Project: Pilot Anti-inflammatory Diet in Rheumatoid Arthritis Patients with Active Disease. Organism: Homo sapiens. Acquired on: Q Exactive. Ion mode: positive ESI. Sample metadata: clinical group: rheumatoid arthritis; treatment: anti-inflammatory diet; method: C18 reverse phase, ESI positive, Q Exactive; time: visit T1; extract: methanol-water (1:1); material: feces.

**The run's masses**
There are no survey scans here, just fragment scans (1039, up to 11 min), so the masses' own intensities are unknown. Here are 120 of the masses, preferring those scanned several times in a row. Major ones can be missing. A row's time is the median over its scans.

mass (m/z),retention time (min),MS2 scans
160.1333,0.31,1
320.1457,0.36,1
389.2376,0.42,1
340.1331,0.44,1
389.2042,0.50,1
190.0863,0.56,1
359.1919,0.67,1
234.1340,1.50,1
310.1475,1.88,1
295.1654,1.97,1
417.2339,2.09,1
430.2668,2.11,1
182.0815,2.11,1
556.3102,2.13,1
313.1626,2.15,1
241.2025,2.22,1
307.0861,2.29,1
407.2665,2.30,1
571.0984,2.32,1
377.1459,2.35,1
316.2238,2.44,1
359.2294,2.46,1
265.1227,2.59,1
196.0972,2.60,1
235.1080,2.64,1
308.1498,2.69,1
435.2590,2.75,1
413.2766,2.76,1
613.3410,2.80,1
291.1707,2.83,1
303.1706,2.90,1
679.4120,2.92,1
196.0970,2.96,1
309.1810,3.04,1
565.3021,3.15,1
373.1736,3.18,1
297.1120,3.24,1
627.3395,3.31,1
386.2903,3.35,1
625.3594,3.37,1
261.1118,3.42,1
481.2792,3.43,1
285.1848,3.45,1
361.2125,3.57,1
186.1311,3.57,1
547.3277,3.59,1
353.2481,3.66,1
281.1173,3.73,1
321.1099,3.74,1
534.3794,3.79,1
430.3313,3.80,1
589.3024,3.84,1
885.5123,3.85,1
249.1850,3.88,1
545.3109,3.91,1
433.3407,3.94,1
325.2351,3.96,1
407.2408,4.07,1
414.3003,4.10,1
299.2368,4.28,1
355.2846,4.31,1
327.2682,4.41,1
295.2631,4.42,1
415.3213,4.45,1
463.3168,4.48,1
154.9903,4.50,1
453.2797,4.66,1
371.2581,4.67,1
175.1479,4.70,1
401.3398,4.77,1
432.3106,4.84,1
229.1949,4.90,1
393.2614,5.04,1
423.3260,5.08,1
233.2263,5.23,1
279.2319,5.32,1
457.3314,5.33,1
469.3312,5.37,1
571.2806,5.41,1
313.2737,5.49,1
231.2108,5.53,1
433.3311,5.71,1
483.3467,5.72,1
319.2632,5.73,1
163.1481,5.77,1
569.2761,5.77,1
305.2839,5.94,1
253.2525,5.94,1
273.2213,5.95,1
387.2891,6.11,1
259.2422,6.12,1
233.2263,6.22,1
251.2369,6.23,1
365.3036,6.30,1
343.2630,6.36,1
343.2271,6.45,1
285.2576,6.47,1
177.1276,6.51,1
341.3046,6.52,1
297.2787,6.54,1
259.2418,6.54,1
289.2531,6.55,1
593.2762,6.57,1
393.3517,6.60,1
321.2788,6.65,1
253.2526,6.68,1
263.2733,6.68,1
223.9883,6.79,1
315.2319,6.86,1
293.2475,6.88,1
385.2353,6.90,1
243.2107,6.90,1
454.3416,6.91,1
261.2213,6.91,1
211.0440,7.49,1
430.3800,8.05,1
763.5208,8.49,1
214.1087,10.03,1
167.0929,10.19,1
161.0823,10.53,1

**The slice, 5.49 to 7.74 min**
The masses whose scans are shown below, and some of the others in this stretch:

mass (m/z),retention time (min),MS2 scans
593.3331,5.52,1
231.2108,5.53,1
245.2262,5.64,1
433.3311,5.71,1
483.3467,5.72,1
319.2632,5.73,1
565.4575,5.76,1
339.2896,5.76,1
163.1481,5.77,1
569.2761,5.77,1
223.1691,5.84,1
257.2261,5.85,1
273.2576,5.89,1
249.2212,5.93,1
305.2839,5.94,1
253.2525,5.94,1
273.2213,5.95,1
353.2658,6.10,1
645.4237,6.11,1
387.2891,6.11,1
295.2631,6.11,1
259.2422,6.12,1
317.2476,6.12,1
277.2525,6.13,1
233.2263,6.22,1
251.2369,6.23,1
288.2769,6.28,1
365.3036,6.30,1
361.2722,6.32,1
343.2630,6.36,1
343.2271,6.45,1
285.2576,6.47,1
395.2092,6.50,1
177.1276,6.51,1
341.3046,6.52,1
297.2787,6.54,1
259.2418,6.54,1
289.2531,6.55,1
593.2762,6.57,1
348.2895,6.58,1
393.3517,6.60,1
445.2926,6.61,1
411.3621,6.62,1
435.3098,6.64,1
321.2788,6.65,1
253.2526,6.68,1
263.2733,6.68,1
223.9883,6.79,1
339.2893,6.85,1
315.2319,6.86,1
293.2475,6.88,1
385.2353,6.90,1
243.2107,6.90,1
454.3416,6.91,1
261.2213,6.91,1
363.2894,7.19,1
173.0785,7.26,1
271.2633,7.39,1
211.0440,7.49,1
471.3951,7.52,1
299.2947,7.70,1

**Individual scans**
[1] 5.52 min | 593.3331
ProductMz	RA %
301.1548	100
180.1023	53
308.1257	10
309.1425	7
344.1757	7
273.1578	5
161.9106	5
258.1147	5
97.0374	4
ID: [M+H]+ of C33H44N4O6; best candidate, uncertain: Urobilinogen, CCC1=C(C)C(Cc2[nH]c(Cc3[nH]c(CC4NC(=O)C(C)=C4CC)c(C)c3CCC(=O)O)c(CCC(=O)O)c2C)NC1=O.
Assigned peaks: 180.1023: C10H14NO2+ | 301.1548: C17H21N2O3+ | 308.1257: C14H18N3O5+ | 344.1757: C22H22N3O+
Structure candidates for C33H44N4O6 [M+H]+, most likely first: Urobilinogen, CCC1=C(C)C(Cc2[nH]c(Cc3[nH]c(CC4NC(=O)C(C)=C4CC)c(C)c3CCC(=O)O)c(CCC(=O)O)c2C)NC1=O (0.60) | CCC1=C(C)C(Cc2[nH]c(Cc3[nH]c(CC4NC(=O)C(CC)=C4C)c(C)c3CCC(=O)O)c(CCC(=O)O)c2C)NC1=O (0.04) | something else (0.36)

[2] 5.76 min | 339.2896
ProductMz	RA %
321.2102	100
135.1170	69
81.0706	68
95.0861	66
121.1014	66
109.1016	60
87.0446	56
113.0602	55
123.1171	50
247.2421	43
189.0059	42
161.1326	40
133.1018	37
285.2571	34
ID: Tentative composition C21H39O3+.
Assigned peaks: 81.0706: C6H9+ | 87.0446: C4H7O2+ | 95.0861: C7H11+ | 109.1016: C8H13+ | 113.0602: C6H9O2+ | 121.1014: C9H13+ | 123.1171: C9H15+ | 133.1018: C10H13+ | 135.1170: C10H15+ | 161.1326: C12H17+ | 247.2421: C18H31+ (C3H8O3 lost)

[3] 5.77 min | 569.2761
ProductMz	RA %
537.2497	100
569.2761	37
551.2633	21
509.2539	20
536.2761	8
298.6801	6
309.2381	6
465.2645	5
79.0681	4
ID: Tentative composition C33H37N4O5+.
Assigned peaks: 537.2497: C32H33N4O4+ (CH4O lost) | 569.2761: C33H37N4O5+ precursor
Structure candidates for C33H36N4O5 [M+H]+, most likely first: CCC1(C)C(=O)c2cc3[nH]c(cc4nc(c5c6[nH]c(cc1n2)c(C)c6C(=O)C5)C(CCC(=O)OC)C4C)c(C)c3CO (0.18) | CCC1(C)C(=O)c2cc3[nH]c4c(c5nc(cc6[nH]c(cc1n2)c(CO)c6C)C(C)C5CCC(=O)OC)CC(=O)c4c3C (0.10) | CCc1c(C)c2cc3[nH]c(c(C)c3CO)c(=O)c3nc(c4c5[nH]c(cc1[nH]2)c(C)c5C(=O)C4)C(CCC(=O)OC)C3C (0.07) | C=Cc1c(C)c2n(O)c1C=c1[nH]c(c(CC)c1=CO)C=c1[nH]c3c(c1C)C(=O)C(C(=O)OC)C=3C1NC(=C2)C(C)C1C (0.04) | something else (0.61)

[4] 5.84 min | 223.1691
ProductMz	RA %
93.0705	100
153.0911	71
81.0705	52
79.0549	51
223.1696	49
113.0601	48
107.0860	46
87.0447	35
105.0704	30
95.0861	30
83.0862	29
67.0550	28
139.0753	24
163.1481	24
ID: A weak lead: FA 14:3, C14H22O2, [M+H]+.
Assigned peaks: 67.0550: C5H7+ (C9H16O2 lost) | 79.0549: C6H7+ (C8H16O2 lost) | 81.0705: C6H9+ (C8H14O2 lost) | 83.0862: C6H11+ (C8H12O2 lost) | 87.0447: C4H7O2+ (C10H16 lost) | 93.0705: C7H9+ (C7H14O2 lost) | 95.0861: C7H11+ (C7H12O2 lost) | 105.0704: C8H9+ (C6H14O2 lost) | 107.0860: C8H11+ (C6H12O2 lost) | 113.0601: C6H9O2+ (C8H14 lost) | 139.0753: C8H11O2+ (C6H12 lost) | 153.0911: C9H13O2+ (C5H10 lost) | 163.1481: C12H19+ (C2H4O2 lost) | 223.1696: C14H23O2+ precursor

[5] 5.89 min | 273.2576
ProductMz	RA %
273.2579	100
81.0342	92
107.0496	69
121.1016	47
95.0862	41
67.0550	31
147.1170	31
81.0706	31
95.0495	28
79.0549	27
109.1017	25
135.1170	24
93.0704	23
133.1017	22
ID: Composition C20H33+; not identified further.
Assigned peaks: 67.0550: C5H7+ | 79.0549: C6H7+ (C14H26 lost) | 81.0706: C6H9+ (C14H24 lost) | 93.0704: C7H9+ (C13H24 lost) | 95.0862: C7H11+ (C13H22 lost) | 109.1017: C8H13+ (C12H20 lost) | 121.1016: C9H13+ (C11H20 lost) | 133.1017: C10H13+ (C10H20 lost) | 135.1170: C10H15+ (C10H18 lost) | 147.1170: C11H15+ (C9H18 lost) | 273.2579: C20H33+ precursor

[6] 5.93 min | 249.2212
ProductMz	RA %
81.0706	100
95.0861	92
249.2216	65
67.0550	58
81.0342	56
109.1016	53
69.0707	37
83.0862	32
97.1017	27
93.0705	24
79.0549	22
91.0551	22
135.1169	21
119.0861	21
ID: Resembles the [M+H-H2O]+ spectrum of FA 18:2 (m/z 263.2369); the precursor differs by -CH2. That gives C17H29O+. The formula is firmer than the structure.
Assigned peaks: 67.0550: C5H7+ (C12H22O lost) | 69.0707: C5H9+ (C12H20O lost) | 79.0549: C6H7+ (C11H22O lost) | 81.0342: C5H5O+ (C12H24 lost) | 81.0706: C6H9+ (C11H20O lost) | 83.0862: C6H11+ (C11H18O lost) | 91.0551: C7H7+ (C10H22O lost) | 93.0705: C7H9+ (C10H20O lost) | 95.0861: C7H11+ (C10H18O lost) | 97.1017: C7H13+ (C10H16O lost) | 109.1016: C8H13+ (C9H16O lost) | 119.0861: C9H11+ (C8H18O lost) | 135.1169: C10H15+ (C7H14O lost) | 249.2216: C17H29O+ precursor

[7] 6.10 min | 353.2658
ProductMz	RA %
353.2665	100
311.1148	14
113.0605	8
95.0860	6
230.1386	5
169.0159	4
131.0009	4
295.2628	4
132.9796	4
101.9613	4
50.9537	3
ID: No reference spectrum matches. No confident formula. Low-mass fragments fit 113.0605 C6H9O2+, 95.0860 C7H11+.

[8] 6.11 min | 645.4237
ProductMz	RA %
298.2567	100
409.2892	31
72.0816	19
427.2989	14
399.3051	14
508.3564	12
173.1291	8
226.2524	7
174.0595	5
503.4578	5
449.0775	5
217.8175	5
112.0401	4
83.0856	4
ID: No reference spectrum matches. No confident formula. Low-mass fragments fit 173.1291 C8H17N2O2+, 72.0816 C4H10N+.

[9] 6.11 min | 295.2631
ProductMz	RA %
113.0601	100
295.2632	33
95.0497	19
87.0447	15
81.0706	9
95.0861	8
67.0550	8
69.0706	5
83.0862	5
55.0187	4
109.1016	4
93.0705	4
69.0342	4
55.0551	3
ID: Composition C19H35O2+; not identified further.
Assigned peaks: 55.0187: C3H3O+ | 67.0550: C5H7+ | 69.0706: C5H9+ | 81.0706: C6H9+ | 83.0862: C6H11+ | 87.0447: C4H7O2+ | 95.0497: C6H7O+ | 95.0861: C7H11+ | 113.0601: C6H9O2+ (C13H26 lost) | 295.2632: C19H35O2+ precursor

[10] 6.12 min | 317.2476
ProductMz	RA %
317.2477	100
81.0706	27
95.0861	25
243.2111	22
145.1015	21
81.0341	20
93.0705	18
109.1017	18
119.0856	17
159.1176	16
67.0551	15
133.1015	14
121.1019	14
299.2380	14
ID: Composition C21H33O2+; not identified further.
Assigned peaks: 67.0551: C5H7+ | 81.0341: C5H5O+ | 81.0706: C6H9+ | 93.0705: C7H9+ | 95.0861: C7H11+ | 109.1017: C8H13+ | 119.0856: C9H11+ (C12H22O2 lost) | 121.1019: C9H13+ (C12H20O2 lost) | 133.1015: C10H13+ (C11H20O2 lost) | 145.1015: C11H13+ (C10H20O2 lost) | 159.1176: C12H15+ (C9H18O2 lost) | 243.2111: C18H27+ (C3H6O2 lost) | 299.2380: C21H31O+ (H2O lost) | 317.2477: C21H33O2+ precursor

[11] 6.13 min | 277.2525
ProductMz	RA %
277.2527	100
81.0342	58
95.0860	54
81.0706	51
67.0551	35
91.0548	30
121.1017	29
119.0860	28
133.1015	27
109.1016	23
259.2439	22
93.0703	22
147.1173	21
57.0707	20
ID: Composition C19H33O+; not identified further.
Assigned peaks: 57.0707: C4H9+ | 67.0551: C5H7+ | 81.0342: C5H5O+ (C14H28 lost) | 81.0706: C6H9+ (C13H24O lost) | 91.0548: C7H7+ (C12H26O lost) | 93.0703: C7H9+ (C12H24O lost) | 95.0860: C7H11+ (C12H22O lost) | 109.1016: C8H13+ (C11H20O lost) | 119.0860: C9H11+ (C10H22O lost) | 121.1017: C9H13+ (C10H20O lost) | 133.1015: C10H13+ (C9H20O lost) | 147.1173: C11H15+ (C8H18O lost) | 277.2527: C19H33O+ precursor

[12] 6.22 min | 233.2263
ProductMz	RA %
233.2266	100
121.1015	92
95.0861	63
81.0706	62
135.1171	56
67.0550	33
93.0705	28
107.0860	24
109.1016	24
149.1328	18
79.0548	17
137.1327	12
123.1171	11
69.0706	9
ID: Composition C17H29+; not identified further.
Assigned peaks: 67.0550: C5H7+ (C12H22 lost) | 69.0706: C5H9+ (C12H20 lost) | 79.0548: C6H7+ (C11H22 lost) | 81.0706: C6H9+ (C11H20 lost) | 93.0705: C7H9+ (C10H20 lost) | 95.0861: C7H11+ (C10H18 lost) | 107.0860: C8H11+ (C9H18 lost) | 109.1016: C8H13+ (C9H16 lost) | 121.1015: C9H13+ (C8H16 lost) | 123.1171: C9H15+ (C8H14 lost) | 135.1171: C10H15+ (C7H14 lost) | 137.1327: C10H17+ (C7H12 lost) | 149.1328: C11H17+ (C6H12 lost) | 233.2266: C17H29+ precursor

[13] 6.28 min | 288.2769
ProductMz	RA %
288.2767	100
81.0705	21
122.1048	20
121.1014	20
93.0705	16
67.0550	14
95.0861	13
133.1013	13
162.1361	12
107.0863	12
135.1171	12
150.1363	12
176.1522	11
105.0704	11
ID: Composition C21H35+; not identified further. The selected precursor is its M+1 isotope peak.

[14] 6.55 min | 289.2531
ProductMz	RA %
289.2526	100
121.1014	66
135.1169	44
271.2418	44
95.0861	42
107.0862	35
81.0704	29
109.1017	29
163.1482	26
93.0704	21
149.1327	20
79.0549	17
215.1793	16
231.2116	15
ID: C20H33O+; most likely C20H34O2 as [M+H-H2O]+. No structure assigned.
Assigned peaks: 79.0549: C6H7+ | 81.0704: C6H9+ | 93.0704: C7H9+ (C13H24O lost) | 95.0861: C7H11+ (C13H22O lost) | 107.0862: C8H11+ (C12H22O lost) | 109.1017: C8H13+ (C12H20O lost) | 121.1014: C9H13+ (C11H20O lost) | 135.1169: C10H15+ (C10H18O lost) | 149.1327: C11H17+ (C9H16O lost) | 163.1482: C12H19+ (C8H14O lost) | 215.1793: C16H23+ (C4H10O lost) | 231.2116: C17H27+ (C3H6O lost) | 271.2418: C20H31+ (H2O lost) | 289.2526: C20H33O+ precursor

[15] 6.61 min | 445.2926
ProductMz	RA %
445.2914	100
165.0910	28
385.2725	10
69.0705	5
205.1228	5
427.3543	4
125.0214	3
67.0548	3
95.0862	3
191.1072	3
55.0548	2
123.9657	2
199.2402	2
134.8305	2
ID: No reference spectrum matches. Formula candidates: C25H42NaO5+ 0.37. Losses from the precursor: C2H4O2 to 385.2725. Low-mass fragments fit 95.0862 C7H11+, 69.0705 C5H9+, 67.0548 C5H7+, 55.0548 C4H7+.

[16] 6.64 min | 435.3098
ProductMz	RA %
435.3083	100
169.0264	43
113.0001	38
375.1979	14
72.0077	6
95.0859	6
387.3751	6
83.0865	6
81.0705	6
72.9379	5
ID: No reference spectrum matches. No confident formula. Low-mass fragments fit 95.0859 C7H11+, 81.0705 C6H9+, 72.0077 C2H2NO2+.

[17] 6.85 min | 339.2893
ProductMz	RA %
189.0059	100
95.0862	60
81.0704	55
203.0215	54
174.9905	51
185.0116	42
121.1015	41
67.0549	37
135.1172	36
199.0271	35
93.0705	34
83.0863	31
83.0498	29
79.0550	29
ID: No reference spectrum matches. No confident formula. Low-mass fragments fit 135.1172 C10H15+, 121.1015 C9H13+, 95.0862 C7H11+, 93.0705 C7H9+, 83.0863 C6H11+, 83.0498 C5H7O+, 81.0704 C6H9+, 79.0550 C6H7+, 67.0549 C5H7+.

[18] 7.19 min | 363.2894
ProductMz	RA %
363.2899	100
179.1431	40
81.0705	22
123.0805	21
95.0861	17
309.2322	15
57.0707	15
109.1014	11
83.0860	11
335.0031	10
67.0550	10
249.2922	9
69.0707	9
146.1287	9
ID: Composition C23H39O3+; not identified further.
Assigned peaks: 57.0707: C4H9+ | 67.0550: C5H7+ | 69.0707: C5H9+ | 81.0705: C6H9+ | 83.0860: C6H11+ | 95.0861: C7H11+ | 109.1014: C8H13+ | 123.0805: C8H11O+ | 179.1431: C12H19O+ (C11H20O2 lost) | 363.2899: C23H39O3+ precursor

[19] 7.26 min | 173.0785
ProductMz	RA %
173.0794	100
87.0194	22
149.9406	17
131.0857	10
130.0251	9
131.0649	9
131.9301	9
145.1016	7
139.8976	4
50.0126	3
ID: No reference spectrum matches. No confident formula.

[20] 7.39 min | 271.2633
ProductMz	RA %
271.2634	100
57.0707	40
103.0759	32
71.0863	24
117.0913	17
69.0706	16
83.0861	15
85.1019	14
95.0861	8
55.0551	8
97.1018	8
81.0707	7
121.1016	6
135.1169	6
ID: C17H35O2+; most likely C17H34O2 as [M+H]+. No structure assigned.
Assigned peaks: 55.0551: C4H7+ | 57.0707: C4H9+ | 69.0706: C5H9+ | 71.0863: C5H11+ | 81.0707: C6H9+ | 83.0861: C6H11+ (C11H24O2 lost) | 85.1019: C6H13+ (C11H22O2 lost) | 95.0861: C7H11+ | 97.1018: C7H13+ (C10H22O2 lost) | 103.0759: C5H11O2+ (C12H24 lost) | 117.0913: C6H13O2+ (C11H22 lost) | 121.1016: C9H13+ | 135.1169: C10H15+ | 271.2634: C17H35O2+ precursor
Structure candidates for C17H34O2 [M+H]+, most likely first: Methyl hexadecanoate, CCCCCCCCCCCCCCCC(=O)OC (0.38) | something else (0.62)

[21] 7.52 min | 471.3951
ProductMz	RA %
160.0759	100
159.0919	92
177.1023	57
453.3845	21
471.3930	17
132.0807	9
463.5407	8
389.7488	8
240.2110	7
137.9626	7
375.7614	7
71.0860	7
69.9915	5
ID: C30H50N2O2, [M+H]+: N-arachinoyl-5-hydroxytryptamide or an isomer (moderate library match). CCCCCCCCCCCCCCCCCCCC(=O)NCCc1c[nH]c2ccc(O)cc12 The spectrum does not place double bonds or branches.
Assigned peaks: 71.0860: C5H11+ | 132.0807: C9H10N+ | 159.0919: C10H11N2+ | 160.0759: C10H10NO+ | 177.1023: C10H13N2O+ | 453.3845: C30H49N2O+ (H2O lost) | 471.3930: C30H51N2O2+ precursor

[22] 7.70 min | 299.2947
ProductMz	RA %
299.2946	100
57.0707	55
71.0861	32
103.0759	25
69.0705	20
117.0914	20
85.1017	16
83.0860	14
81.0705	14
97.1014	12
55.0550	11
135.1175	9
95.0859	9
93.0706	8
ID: C19H39O2+; most likely C19H38O2 as [M+H]+. No structure assigned.
Assigned peaks: 55.0550: C4H7+ | 57.0707: C4H9+ | 69.0705: C5H9+ | 71.0861: C5H11+ | 81.0705: C6H9+ | 83.0860: C6H11+ | 85.1017: C6H13+ | 93.0706: C7H9+ | 95.0859: C7H11+ | 97.1014: C7H13+ | 103.0759: C5H11O2+ (C14H28 lost) | 117.0914: C6H13O2+ (C13H26 lost) | 135.1175: C10H15+ | 299.2946: C19H39O2+ precursor

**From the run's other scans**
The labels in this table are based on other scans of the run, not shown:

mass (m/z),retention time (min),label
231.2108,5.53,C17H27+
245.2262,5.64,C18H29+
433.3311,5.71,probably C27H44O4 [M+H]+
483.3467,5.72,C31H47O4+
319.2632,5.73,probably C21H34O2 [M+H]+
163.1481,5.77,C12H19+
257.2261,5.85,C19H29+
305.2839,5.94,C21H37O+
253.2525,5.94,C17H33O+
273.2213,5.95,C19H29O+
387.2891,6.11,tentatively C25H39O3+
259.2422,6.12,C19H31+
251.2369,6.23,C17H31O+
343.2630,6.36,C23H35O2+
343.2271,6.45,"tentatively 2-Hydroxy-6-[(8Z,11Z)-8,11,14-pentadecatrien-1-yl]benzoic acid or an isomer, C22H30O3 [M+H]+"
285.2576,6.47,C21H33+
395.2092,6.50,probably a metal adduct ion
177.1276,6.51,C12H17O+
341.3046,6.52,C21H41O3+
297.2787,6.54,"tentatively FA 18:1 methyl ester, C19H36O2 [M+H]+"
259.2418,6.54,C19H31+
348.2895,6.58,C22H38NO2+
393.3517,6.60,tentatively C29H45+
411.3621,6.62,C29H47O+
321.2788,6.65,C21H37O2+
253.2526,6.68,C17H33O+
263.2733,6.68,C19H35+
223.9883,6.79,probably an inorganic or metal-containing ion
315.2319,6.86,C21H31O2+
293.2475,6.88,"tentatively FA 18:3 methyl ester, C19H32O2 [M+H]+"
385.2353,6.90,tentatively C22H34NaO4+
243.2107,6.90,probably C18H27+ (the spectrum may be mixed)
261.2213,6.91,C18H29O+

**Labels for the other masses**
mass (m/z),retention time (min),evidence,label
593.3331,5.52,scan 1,"tentatively Urobilinogen, C33H44N4O6 [M+H]+"
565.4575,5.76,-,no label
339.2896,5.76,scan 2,tentatively C21H39O3+
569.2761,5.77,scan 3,tentatively C33H37N4O5+
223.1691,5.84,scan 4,"tentatively FA 14:3, C14H22O2 [M+H]+"
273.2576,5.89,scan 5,C20H33+
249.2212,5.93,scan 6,C17H29O+
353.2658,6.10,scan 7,no label
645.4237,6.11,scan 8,no label
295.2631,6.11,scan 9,C19H35O2+
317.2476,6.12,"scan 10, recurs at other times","C21H33O2+ (perhaps background, or a peak's tail)"
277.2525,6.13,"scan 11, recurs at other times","C19H33O+ (perhaps background, or a peak's tail)"
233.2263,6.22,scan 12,C17H29+
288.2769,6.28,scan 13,perhaps an isotope peak of C21H35+
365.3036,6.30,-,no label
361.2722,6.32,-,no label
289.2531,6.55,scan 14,probably C20H34O2 [M+H-H2O]+
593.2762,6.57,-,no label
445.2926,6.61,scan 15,no label
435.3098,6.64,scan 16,no label
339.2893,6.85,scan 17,no label
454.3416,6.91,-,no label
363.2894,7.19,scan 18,C23H39O3+
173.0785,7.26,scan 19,no label
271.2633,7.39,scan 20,probably C17H34O2 [M+H]+
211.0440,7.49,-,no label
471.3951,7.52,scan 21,"tentatively N-arachinoyl-5-hydroxytryptamide or an isomer, C30H50N2O2 [M+H]+"
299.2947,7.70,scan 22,probably C19H38O2 [M+H]+